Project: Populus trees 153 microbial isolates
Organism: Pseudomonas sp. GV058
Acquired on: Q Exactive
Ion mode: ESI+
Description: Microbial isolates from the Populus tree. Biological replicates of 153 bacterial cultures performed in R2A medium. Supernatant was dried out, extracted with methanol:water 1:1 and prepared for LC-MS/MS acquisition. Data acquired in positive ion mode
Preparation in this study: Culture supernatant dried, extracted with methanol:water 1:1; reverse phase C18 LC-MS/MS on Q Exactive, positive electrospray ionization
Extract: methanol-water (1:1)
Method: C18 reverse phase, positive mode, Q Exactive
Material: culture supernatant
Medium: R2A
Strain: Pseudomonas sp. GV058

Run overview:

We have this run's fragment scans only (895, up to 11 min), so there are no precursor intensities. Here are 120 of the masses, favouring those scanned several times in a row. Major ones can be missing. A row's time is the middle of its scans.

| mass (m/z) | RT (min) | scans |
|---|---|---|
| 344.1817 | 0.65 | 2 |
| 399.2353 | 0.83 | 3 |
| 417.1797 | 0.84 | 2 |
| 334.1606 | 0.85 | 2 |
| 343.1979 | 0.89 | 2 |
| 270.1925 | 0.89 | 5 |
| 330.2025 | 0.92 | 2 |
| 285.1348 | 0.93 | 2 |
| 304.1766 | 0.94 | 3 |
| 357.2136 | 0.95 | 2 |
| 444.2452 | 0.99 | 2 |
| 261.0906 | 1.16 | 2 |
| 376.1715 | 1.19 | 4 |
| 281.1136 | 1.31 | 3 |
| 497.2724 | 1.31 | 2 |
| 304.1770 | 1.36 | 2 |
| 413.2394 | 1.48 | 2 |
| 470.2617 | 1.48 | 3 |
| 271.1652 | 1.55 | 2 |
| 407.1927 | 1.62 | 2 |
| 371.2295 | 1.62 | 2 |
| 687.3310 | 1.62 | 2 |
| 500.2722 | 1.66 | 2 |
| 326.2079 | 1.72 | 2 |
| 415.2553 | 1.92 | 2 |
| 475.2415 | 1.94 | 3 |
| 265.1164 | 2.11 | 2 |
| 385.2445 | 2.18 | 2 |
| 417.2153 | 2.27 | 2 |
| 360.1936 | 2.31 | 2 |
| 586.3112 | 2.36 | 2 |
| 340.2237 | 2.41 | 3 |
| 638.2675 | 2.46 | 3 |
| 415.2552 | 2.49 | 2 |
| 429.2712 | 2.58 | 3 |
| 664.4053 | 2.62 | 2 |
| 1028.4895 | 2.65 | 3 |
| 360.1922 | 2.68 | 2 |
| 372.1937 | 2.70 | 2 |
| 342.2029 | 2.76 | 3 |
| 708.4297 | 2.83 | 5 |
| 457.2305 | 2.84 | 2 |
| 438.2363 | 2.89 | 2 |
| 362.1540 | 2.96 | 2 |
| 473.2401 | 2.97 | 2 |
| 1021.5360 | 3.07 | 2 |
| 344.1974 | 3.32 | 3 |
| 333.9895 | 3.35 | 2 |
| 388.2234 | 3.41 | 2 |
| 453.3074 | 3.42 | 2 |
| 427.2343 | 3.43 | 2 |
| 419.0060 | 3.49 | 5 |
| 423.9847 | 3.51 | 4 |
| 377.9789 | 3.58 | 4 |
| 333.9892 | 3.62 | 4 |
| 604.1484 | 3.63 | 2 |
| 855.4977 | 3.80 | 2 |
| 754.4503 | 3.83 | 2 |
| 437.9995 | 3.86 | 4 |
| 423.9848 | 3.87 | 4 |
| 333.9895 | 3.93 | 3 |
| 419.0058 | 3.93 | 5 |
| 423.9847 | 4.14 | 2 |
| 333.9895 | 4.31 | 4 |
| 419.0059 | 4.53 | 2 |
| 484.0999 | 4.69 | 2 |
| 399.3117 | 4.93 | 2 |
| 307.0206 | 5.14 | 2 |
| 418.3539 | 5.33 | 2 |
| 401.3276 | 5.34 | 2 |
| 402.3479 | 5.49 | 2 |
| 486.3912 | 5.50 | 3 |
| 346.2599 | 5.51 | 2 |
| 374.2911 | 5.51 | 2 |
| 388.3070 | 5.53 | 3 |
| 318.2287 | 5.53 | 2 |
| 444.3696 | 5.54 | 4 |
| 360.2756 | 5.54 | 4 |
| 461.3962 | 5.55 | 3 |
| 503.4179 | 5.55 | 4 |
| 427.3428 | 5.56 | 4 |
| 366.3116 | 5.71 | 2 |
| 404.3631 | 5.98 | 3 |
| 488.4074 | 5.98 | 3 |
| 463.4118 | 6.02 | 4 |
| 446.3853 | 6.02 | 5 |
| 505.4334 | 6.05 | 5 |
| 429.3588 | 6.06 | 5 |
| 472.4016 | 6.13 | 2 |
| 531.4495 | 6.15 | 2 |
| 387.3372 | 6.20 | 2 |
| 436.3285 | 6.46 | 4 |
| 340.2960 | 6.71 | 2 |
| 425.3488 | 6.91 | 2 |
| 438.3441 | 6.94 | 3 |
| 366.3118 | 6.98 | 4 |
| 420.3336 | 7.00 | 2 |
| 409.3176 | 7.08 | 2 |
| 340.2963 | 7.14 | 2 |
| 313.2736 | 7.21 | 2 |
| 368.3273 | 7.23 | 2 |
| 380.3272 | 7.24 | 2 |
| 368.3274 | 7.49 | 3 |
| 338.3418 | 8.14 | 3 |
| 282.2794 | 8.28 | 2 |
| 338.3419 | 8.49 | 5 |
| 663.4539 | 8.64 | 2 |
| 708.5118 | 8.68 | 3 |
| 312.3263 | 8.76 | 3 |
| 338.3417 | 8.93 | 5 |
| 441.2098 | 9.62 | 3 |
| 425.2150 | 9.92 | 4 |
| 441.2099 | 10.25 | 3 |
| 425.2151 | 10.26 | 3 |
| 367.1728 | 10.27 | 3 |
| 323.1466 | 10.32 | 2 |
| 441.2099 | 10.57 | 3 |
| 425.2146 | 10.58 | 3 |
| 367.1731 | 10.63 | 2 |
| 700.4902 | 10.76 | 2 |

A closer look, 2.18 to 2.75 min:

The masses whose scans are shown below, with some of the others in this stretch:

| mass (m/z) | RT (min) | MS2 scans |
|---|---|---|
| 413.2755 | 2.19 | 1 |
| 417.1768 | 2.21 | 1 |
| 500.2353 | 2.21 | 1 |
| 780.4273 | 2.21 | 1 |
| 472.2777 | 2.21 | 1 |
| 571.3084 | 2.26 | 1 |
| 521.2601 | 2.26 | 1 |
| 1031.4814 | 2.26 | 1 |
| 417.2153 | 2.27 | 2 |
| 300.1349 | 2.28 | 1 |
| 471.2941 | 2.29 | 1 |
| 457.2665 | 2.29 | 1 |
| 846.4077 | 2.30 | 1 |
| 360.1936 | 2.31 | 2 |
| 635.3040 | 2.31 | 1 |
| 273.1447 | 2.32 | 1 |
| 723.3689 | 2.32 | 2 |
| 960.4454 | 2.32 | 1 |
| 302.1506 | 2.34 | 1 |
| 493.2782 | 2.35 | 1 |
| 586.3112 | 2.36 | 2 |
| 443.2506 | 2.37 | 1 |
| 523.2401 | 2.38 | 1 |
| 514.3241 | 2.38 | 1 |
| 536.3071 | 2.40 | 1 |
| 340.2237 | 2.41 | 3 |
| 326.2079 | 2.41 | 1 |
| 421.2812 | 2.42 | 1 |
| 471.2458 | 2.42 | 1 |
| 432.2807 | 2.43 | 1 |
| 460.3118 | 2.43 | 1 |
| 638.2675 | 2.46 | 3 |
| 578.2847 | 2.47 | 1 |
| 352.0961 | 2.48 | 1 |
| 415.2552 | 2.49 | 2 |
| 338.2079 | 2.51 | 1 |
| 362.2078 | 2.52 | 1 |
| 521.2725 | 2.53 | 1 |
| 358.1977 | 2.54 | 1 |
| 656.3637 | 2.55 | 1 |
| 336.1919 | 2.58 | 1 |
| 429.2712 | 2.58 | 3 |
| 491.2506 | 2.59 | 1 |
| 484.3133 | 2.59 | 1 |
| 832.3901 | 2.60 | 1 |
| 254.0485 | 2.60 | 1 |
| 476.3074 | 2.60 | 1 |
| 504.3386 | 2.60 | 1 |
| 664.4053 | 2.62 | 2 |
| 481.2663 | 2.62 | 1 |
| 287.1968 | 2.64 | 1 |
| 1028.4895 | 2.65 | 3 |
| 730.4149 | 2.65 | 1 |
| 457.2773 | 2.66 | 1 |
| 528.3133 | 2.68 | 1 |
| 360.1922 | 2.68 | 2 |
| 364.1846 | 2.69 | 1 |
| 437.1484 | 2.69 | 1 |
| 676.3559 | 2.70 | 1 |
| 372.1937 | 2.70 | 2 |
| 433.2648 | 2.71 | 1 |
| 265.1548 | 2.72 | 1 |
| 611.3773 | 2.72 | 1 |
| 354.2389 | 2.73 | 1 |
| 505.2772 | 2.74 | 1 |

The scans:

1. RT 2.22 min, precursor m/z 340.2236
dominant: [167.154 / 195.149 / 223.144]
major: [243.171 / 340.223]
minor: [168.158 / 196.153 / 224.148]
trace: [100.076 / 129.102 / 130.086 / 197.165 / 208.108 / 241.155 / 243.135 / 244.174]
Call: Tentative composition C17H30N3O4+. (p = 0.78).
Peaks:
- m/z 167.154 C10H19N2+
- m/z 195.149 C11H19N2O+
- m/z 223.144 C12H19N2O2+
- m/z 243.171 C12H23N2O3+
- m/z 340.223 C17H30N3O4+ (precursor)

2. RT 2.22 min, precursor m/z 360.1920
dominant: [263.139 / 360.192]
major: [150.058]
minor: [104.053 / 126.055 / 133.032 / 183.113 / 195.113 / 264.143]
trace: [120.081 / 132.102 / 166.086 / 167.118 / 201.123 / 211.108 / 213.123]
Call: [M+H]+ of C19H25N3O4; a weak lead is Pro-Pro-Phe, O=C(O)C(Cc1ccccc1)NC(=O)C1CCCN1C(=O)C1CCCN1 or something close to it. (p = 0.51). Likely class: Polypeptides.
Peaks:
- m/z 126.055 C6H8NO2+
- m/z 183.113 C9H15N2O2+
- m/z 195.113 C10H15N2O2+
- m/z 263.139 C14H19N2O3+
- m/z 360.192 C19H26N3O4+ (precursor)

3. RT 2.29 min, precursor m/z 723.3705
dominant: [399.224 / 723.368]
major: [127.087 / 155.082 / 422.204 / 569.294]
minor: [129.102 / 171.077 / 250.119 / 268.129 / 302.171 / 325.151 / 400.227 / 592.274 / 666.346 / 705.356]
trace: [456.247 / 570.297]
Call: Low-mass fragments fit 171.077 C7H11N2O3+, 155.082 C7H11N2O2+, 127.087 C6H11N2O+.

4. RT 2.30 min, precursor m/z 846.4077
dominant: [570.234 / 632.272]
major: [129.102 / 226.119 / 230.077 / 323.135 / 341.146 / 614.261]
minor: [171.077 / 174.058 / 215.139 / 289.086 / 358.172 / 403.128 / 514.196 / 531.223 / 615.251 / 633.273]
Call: Low-mass fragments fit 171.077 C7H11N2O3+.

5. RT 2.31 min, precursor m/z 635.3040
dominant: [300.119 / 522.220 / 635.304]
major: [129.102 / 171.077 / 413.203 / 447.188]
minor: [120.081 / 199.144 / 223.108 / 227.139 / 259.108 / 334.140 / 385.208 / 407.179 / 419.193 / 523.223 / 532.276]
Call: Low-mass fragments fit 171.077 C7H11N2O3+, 120.081 C8H10N+. Ranked ion formulas (unconfirmed): C29H43N6O10+, score 0.19.

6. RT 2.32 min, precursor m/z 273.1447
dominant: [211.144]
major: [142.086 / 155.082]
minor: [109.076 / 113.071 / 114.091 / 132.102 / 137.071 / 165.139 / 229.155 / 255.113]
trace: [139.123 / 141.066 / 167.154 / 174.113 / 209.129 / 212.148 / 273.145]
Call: C12H21N2O5+; most likely C12H20N2O5 as [M+H]+. No structure assigned. (p = 0.74). Likely class: Carboxylic acids and derivatives.
Peaks:
- m/z 109.076 C6H9N2+
- m/z 113.071 C5H9N2O+
- m/z 114.091 C6H12NO+
- m/z 132.102 C6H14NO2+
- m/z 137.071 C7H9N2O+
- m/z 141.066 C6H9N2O2+
- m/z 142.086 C7H12NO2+
- m/z 155.082 C7H11N2O2+
- m/z 165.139 C10H17N2+
- m/z 211.144 C11H19N2O2+
- m/z 229.155 C11H21N2O3+
- m/z 273.145 C12H21N2O5+ (precursor)

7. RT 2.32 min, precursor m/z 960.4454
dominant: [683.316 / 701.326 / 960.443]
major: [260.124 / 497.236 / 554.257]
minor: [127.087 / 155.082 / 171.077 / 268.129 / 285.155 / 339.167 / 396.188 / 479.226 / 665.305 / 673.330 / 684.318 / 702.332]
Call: Low-mass fragments fit 171.077 C7H11N2O3+, 155.082 C7H11N2O2+, 127.087 C6H11N2O+.

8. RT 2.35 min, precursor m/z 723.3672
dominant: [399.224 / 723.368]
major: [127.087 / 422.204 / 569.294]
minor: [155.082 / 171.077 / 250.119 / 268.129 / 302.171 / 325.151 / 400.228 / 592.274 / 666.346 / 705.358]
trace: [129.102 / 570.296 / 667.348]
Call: Low-mass fragments fit 171.077 C7H11N2O3+, 155.082 C7H11N2O2+, 127.087 C6H11N2O+. Ranked ion formulas (unconfirmed): C32H51N8O11+, score 0.18.

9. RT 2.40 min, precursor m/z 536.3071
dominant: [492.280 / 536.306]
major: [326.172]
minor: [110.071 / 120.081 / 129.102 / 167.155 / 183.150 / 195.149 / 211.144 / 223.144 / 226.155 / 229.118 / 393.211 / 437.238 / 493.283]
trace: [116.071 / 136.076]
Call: Tentative composition C24H43N5NaO7+. (p = 0.55).
Peaks:
- m/z 110.071 C5H8N3+
- m/z 116.071 C5H10NO2+
- m/z 120.081 C8H10N+
- m/z 136.076 C8H10NO+
- m/z 167.155 C10H19N2+
- m/z 183.150 C10H19N2O+
- m/z 195.149 C11H19N2O+
- m/z 211.144 C11H19N2O2+
- m/z 223.144 C12H19N2O2+
- m/z 226.155 C11H20N3O2+
- m/z 229.118 C10H17N2O4+
- m/z 326.172 C15H24N3O5+
- m/z 393.211 C17H30N4NaO5+
- m/z 437.238 C19H34N4NaO6+
- m/z 492.280 C22H39N5NaO6+
- m/z 536.306 C24H43N5NaO7+ (precursor)

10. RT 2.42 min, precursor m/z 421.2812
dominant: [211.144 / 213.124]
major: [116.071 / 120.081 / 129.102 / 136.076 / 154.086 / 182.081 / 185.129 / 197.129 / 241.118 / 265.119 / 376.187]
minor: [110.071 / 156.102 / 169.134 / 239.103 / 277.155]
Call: Tentative composition C22H37N4O4+. A better scan would help confirm this. (p = 0.72).
Peaks:
- m/z 110.071 C5H8N3+
- m/z 116.071 C5H10NO2+
- m/z 120.081 C8H10N+
- m/z 136.076 C8H10NO+
- m/z 154.086 C8H12NO2+
- m/z 156.102 C8H14NO2+
- m/z 169.134 C9H17N2O+
- m/z 182.081 C9H12NO3+
- m/z 185.129 C9H17N2O2+
- m/z 197.129 C10H17N2O2+
- m/z 211.144 C11H19N2O2+
- m/z 213.124 C10H17N2O3+
- m/z 239.103 C11H15N2O4+
- m/z 241.118 C11H17N2O4+
- m/z 265.119 C13H17N2O4+
- m/z 277.155 C15H21N2O3+

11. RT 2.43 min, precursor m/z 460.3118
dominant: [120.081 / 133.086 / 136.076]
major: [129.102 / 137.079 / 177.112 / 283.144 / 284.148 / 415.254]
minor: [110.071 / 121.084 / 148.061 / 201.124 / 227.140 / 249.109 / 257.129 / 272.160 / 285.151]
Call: Tentative composition C20H46NO10+. (p = 0.73). Likely class: Organooxygen compounds. A better scan would help confirm this.
Peaks:
- m/z 133.086 C6H13O3+
- m/z 177.112 C8H17O4+
- m/z 415.254 C18H39O10+

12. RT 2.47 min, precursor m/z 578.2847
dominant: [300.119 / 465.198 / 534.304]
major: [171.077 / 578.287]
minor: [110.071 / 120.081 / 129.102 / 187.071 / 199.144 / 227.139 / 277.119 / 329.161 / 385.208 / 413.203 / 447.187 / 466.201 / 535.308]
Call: Tentative composition C27H40N5O9+. (p = 0.75).
Peaks:
- m/z 110.071 C5H8N3+
- m/z 120.081 C8H10N+
- m/z 171.077 C7H11N2O3+
- m/z 187.071 C7H11N2O4+
- m/z 199.144 C10H19N2O2+
- m/z 227.139 C11H19N2O3+
- m/z 277.119 C14H17N2O4+
- m/z 300.119 C12H18N3O6+
- m/z 385.208 C17H29N4O6+
- m/z 413.203 C18H29N4O7+
- m/z 447.187 C21H27N4O7+
- m/z 465.198 C21H29N4O8+
- m/z 578.287 C27H40N5O9+ (precursor)

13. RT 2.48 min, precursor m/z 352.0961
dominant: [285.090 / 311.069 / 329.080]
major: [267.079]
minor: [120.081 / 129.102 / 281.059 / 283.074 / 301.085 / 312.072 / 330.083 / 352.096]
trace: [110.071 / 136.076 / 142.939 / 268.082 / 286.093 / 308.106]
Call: Low-mass fragments fit 120.081 C8H10N+.

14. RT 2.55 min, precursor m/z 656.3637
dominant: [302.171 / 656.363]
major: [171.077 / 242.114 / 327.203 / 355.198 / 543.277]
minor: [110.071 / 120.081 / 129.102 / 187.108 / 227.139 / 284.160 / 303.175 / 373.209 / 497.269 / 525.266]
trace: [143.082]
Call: Low-mass fragments fit 171.077 C7H11N2O3+, 120.081 C8H10N+, 110.071 C5H8N3+.

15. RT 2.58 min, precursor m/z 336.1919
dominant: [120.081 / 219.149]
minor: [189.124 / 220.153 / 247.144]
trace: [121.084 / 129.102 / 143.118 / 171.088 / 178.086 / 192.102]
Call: [M+H]+ of C17H25N3O4; a weak lead is Phe-Val-Ala, CC(NC(=O)C(NC(=O)C(N)Cc1ccccc1)C(C)C)C(=O)O or something close to it. (p = 0.51).
Peaks:
- m/z 120.081 C8H10N+
- m/z 189.124 C8H17N2O3+
- m/z 219.149 C13H19N2O+
- m/z 247.144 C14H19N2O2+
Structure candidates for C17H25N3O4 [M+H]+, most likely first:
- 0.21 Phe-Val-Ala, CC(NC(=O)C(NC(=O)C(N)Cc1ccccc1)C(C)C)C(=O)O
- 0.79 none of these

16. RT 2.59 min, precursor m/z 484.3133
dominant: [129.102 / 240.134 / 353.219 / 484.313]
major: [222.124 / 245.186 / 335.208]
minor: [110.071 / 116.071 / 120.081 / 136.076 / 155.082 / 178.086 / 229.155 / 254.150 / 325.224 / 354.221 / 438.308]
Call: C23H42N5O6+; most likely C23H41N5O6 as [M+H]+. No structure assigned. (p = 0.89).
Peaks:
- m/z 110.071 C5H8N3+
- m/z 116.071 C5H10NO2+
- m/z 120.081 C8H10N+
- m/z 136.076 C8H10NO+
- m/z 155.082 C7H11N2O2+
- m/z 178.086 C10H12NO2+
- m/z 222.124 C11H16N3O2+
- m/z 229.155 C11H21N2O3+
- m/z 240.134 C11H18N3O3+
- m/z 245.186 C12H25N2O3+
- m/z 254.150 C12H20N3O3+
- m/z 325.224 C16H29N4O3+
- m/z 335.208 C17H27N4O3+
- m/z 353.219 C17H29N4O4+
- m/z 438.308 C22H40N5O4+
- m/z 484.313 C23H42N5O6+ (precursor)

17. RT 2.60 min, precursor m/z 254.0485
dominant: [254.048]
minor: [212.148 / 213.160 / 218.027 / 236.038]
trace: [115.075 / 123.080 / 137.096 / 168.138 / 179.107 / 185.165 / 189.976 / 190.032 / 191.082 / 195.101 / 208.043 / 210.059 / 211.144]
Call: C11H12NO4S+; most likely C11H11NO4S as [M+H]+. No structure assigned. (p = 0.84).
Peaks:
- m/z 123.080 C8H11O+
- m/z 190.032 C10H8NOS+
- m/z 208.043 C10H10NO2S+
- m/z 210.059 C10H12NO2S+
- m/z 218.027 C11H8NO2S+
- m/z 236.038 C11H10NO3S+
- m/z 254.048 C11H12NO4S+ (precursor)
Structure candidates for C11H11NO4S [M+H]+, most likely first:
- 0.14 2-(2-carboxyphenyl)-1,3-thiazolidine-4-carboxylic acid, O=C(O)c1ccccc1C1NC(C(=O)O)CS1
- 0.86 none of these

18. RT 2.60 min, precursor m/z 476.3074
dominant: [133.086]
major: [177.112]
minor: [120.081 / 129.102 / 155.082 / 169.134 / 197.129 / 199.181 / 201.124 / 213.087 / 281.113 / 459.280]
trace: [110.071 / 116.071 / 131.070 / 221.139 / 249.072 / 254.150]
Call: [M+NH4]+ of C20H42O11; probably decaethylene glycol, OCCOCCOCCOCCOCCOCCOCCOCCOCCOCCO or a near isomer. (p = 0.81).
Peaks:
- m/z 131.070 C6H11O3+
- m/z 133.086 C6H13O3+
- m/z 177.112 C8H17O4+
- m/z 221.139 C10H21O5+
- m/z 459.280 C20H43O11+
Structure candidates for C20H42O11 [M+NH4]+, most likely first:
- 0.37 decaethylene glycol, OCCOCCOCCOCCOCCOCCOCCOCCOCCOCCO
- 0.63 none of these

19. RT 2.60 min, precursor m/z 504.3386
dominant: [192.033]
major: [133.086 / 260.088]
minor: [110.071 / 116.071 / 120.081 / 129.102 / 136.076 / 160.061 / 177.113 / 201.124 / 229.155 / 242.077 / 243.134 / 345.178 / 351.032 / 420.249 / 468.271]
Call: Tentative composition C22H50NO11+. A better scan would help confirm this. Some main peaks are unassigned, so the spectrum may be mixed.

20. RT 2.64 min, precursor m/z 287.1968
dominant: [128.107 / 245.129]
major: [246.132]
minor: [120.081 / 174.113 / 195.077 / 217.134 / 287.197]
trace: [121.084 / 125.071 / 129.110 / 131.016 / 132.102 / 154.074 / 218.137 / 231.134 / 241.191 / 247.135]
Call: C14H27N2O4+; most likely C14H26N2O4 as [M+H]+. No structure assigned. (p = 0.76). Likely class: Carboxylic acids and derivatives.
Peaks:
- m/z 120.081 C8H10N+
- m/z 128.107 C7H14NO+
- m/z 174.113 C8H16NO3+
- m/z 217.134 C13H17N2O+
- m/z 241.191 C13H25N2O2+
- m/z 287.197 C14H27N2O4+ (precursor)

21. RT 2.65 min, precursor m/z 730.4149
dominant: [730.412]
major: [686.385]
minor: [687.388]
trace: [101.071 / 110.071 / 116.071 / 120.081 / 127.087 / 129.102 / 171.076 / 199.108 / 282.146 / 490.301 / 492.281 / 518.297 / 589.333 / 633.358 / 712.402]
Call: [M+Na]+ of C34H57N7O9; a weak lead is CC(C)C(NC(=O)C(NC(=O)C1CCCN1C(=O)C(N)C(C)O)C(C)C)C(=O)NC(C(=O)N1CCCC1C(=O)N1CCCC1C(=O)O)C(C)C or something close to it. (p = 0.70). Likely class: Polypeptides. Another ion of the same compound would help confirm this.
Peaks:
- m/z 633.358 C29H50N6NaO8+
- m/z 730.412 C34H57N7NaO9+ (precursor)

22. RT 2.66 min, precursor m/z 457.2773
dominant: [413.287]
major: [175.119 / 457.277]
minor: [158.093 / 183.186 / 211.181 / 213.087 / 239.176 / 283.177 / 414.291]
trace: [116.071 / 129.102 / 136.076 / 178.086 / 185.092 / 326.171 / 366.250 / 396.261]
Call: Mass differences fit CO2 to 413.287. Low-mass fragments fit 158.093 C6H12N3O2+. Ranked ion formulas (unconfirmed): C20H37N6O6+, score 0.27.

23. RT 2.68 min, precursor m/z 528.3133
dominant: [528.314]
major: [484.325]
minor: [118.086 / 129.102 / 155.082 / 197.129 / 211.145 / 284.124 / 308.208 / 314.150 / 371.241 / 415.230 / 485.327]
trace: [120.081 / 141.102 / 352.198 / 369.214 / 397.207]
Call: Mass differences fit CO2 to 484.325. Low-mass fragments fit 155.082 C7H11N2O2+, 141.102 C7H13N2O+, 120.081 C8H10N+, 118.086 C5H12NO2+.

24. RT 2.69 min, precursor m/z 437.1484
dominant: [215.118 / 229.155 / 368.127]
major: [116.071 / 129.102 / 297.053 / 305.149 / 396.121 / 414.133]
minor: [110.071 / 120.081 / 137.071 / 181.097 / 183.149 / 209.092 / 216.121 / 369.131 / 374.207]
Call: Low-mass fragments fit 137.071 C7H9N2O+, 120.081 C8H10N+, 116.071 C5H10NO2+, 110.071 C5H8N3+. Often a marker: 120.081 (phenylalanine immonium); isomers are possible.

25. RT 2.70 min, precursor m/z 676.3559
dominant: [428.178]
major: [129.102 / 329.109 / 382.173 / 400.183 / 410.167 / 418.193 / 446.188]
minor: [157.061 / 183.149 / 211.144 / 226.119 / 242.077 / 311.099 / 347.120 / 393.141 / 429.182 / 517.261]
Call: Low-mass fragments fit 157.061 C6H9N2O3+. Ranked ion formulas (unconfirmed): C33H50N5O10+, score 0.13.

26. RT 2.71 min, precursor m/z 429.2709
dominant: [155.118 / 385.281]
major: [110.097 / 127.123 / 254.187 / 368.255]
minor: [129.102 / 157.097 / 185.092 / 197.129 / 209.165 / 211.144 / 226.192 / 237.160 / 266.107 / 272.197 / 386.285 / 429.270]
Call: Tentative composition C20H37N4O6+. (p = 0.64).
Peaks:
- m/z 110.097 C7H12N+
- m/z 127.123 C7H15N2+
- m/z 155.118 C8H15N2O+
- m/z 157.097 C7H13N2O2+
- m/z 185.092 C8H13N2O3+
- m/z 197.129 C10H17N2O2+
- m/z 209.165 C12H21N2O+
- m/z 211.144 C11H19N2O2+
- m/z 226.192 C12H24N3O+
- m/z 237.160 C13H21N2O2+
- m/z 254.187 C13H24N3O2+
- m/z 272.197 C13H26N3O3+
- m/z 368.255 C19H34N3O4+
- m/z 385.281 C19H37N4O4+
- m/z 429.270 C20H37N4O6+ (precursor)

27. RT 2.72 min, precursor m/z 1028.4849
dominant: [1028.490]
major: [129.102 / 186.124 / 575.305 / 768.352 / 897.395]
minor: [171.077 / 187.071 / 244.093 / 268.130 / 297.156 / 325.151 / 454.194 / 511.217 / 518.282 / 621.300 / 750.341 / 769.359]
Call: Low-mass fragments fit 171.077 C7H11N2O3+.

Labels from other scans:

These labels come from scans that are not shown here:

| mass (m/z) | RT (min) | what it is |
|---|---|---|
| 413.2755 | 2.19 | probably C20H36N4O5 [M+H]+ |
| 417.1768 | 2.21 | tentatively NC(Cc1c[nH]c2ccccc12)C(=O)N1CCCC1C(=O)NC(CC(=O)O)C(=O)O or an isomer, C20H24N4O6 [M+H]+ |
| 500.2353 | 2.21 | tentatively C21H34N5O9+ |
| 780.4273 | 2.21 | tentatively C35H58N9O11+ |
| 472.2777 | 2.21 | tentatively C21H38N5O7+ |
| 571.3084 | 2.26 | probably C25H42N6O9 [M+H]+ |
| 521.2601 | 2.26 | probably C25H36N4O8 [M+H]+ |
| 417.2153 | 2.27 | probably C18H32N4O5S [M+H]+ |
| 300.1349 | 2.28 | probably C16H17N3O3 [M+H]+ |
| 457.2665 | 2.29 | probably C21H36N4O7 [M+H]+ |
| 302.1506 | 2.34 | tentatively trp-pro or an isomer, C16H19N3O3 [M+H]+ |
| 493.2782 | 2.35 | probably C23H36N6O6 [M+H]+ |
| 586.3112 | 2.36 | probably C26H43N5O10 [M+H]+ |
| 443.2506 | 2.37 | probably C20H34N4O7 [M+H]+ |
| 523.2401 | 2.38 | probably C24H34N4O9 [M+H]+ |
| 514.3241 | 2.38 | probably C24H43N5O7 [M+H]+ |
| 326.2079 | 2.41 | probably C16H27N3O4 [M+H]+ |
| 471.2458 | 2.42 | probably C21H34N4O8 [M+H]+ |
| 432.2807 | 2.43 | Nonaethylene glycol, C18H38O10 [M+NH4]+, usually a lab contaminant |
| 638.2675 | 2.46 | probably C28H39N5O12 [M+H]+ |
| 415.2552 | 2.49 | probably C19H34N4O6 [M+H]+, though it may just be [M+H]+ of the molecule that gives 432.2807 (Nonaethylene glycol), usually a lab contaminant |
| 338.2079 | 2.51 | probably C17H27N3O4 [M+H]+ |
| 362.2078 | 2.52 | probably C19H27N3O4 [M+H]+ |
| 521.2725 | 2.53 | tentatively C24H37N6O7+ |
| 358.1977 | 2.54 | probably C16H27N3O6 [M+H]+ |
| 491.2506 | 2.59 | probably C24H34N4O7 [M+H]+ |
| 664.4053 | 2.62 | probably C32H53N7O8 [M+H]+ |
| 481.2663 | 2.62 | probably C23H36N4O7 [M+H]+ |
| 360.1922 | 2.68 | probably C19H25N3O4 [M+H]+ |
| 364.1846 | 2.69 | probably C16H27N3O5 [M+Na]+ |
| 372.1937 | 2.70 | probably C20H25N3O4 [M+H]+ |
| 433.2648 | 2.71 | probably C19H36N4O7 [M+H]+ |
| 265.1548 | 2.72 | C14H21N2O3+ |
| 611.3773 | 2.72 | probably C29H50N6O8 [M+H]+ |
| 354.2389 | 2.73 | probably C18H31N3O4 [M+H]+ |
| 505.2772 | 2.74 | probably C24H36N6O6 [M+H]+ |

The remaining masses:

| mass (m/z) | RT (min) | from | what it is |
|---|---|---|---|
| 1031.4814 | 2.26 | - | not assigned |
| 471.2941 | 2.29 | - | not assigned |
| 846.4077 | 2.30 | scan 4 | not assigned |
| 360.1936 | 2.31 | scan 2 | tentatively Pro-Pro-Phe or an isomer, C19H25N3O4 [M+H]+ |
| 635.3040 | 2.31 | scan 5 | not assigned |
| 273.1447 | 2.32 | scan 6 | probably C12H20N2O5 [M+H]+ |
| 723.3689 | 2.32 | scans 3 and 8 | not assigned |
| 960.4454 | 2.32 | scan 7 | not assigned |
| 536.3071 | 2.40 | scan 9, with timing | probably [M+Na]+ of the molecule that gives 514.3241 (C24H43N5O7) |
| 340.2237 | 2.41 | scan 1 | tentatively C17H30N3O4+ |
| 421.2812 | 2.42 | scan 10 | tentatively C22H37N4O4+ |
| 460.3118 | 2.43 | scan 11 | tentatively C20H46NO10+ |
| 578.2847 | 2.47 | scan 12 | tentatively C27H40N5O9+ |
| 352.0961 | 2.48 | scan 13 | not assigned |
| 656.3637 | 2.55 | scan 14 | not assigned |
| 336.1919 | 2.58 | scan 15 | tentatively Phe-Val-Ala or an isomer, C17H25N3O4 [M+H]+ |
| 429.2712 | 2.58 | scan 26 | tentatively C20H37N4O6+ |
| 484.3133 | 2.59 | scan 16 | probably C23H41N5O6 [M+H]+ |
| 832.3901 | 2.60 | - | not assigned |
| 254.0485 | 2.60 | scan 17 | probably C11H11NO4S [M+H]+ |
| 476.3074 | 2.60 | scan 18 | likely decaethylene glycol or an isomer, C20H42O11 [M+NH4]+, usually a lab contaminant |
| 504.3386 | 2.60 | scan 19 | tentatively C22H50NO11+ (the spectrum may be mixed) |
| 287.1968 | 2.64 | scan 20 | probably C14H26N2O4 [M+H]+ |
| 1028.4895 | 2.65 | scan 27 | not assigned |
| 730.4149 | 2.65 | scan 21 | tentatively CC(C)C(NC(=O)C(NC(=O)C1CCCN1C(=O)C(N)C(C)O)C(C)C)C(=O)NC(C(=O)N1CCCC1C(=O)N1CCCC1C(=O)O)C(C)C or an isomer, C34H57N7O9 [M+Na]+ |
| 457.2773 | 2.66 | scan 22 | not assigned |
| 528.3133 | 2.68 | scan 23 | not assigned |
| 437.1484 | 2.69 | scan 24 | not assigned |
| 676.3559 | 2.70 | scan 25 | not assigned |

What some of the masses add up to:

- At 2.38 min, 2 masses probably come from one molecule, C24H43N5O7: 514.3241 [M+H]+ and 536.3071 [M+Na]+.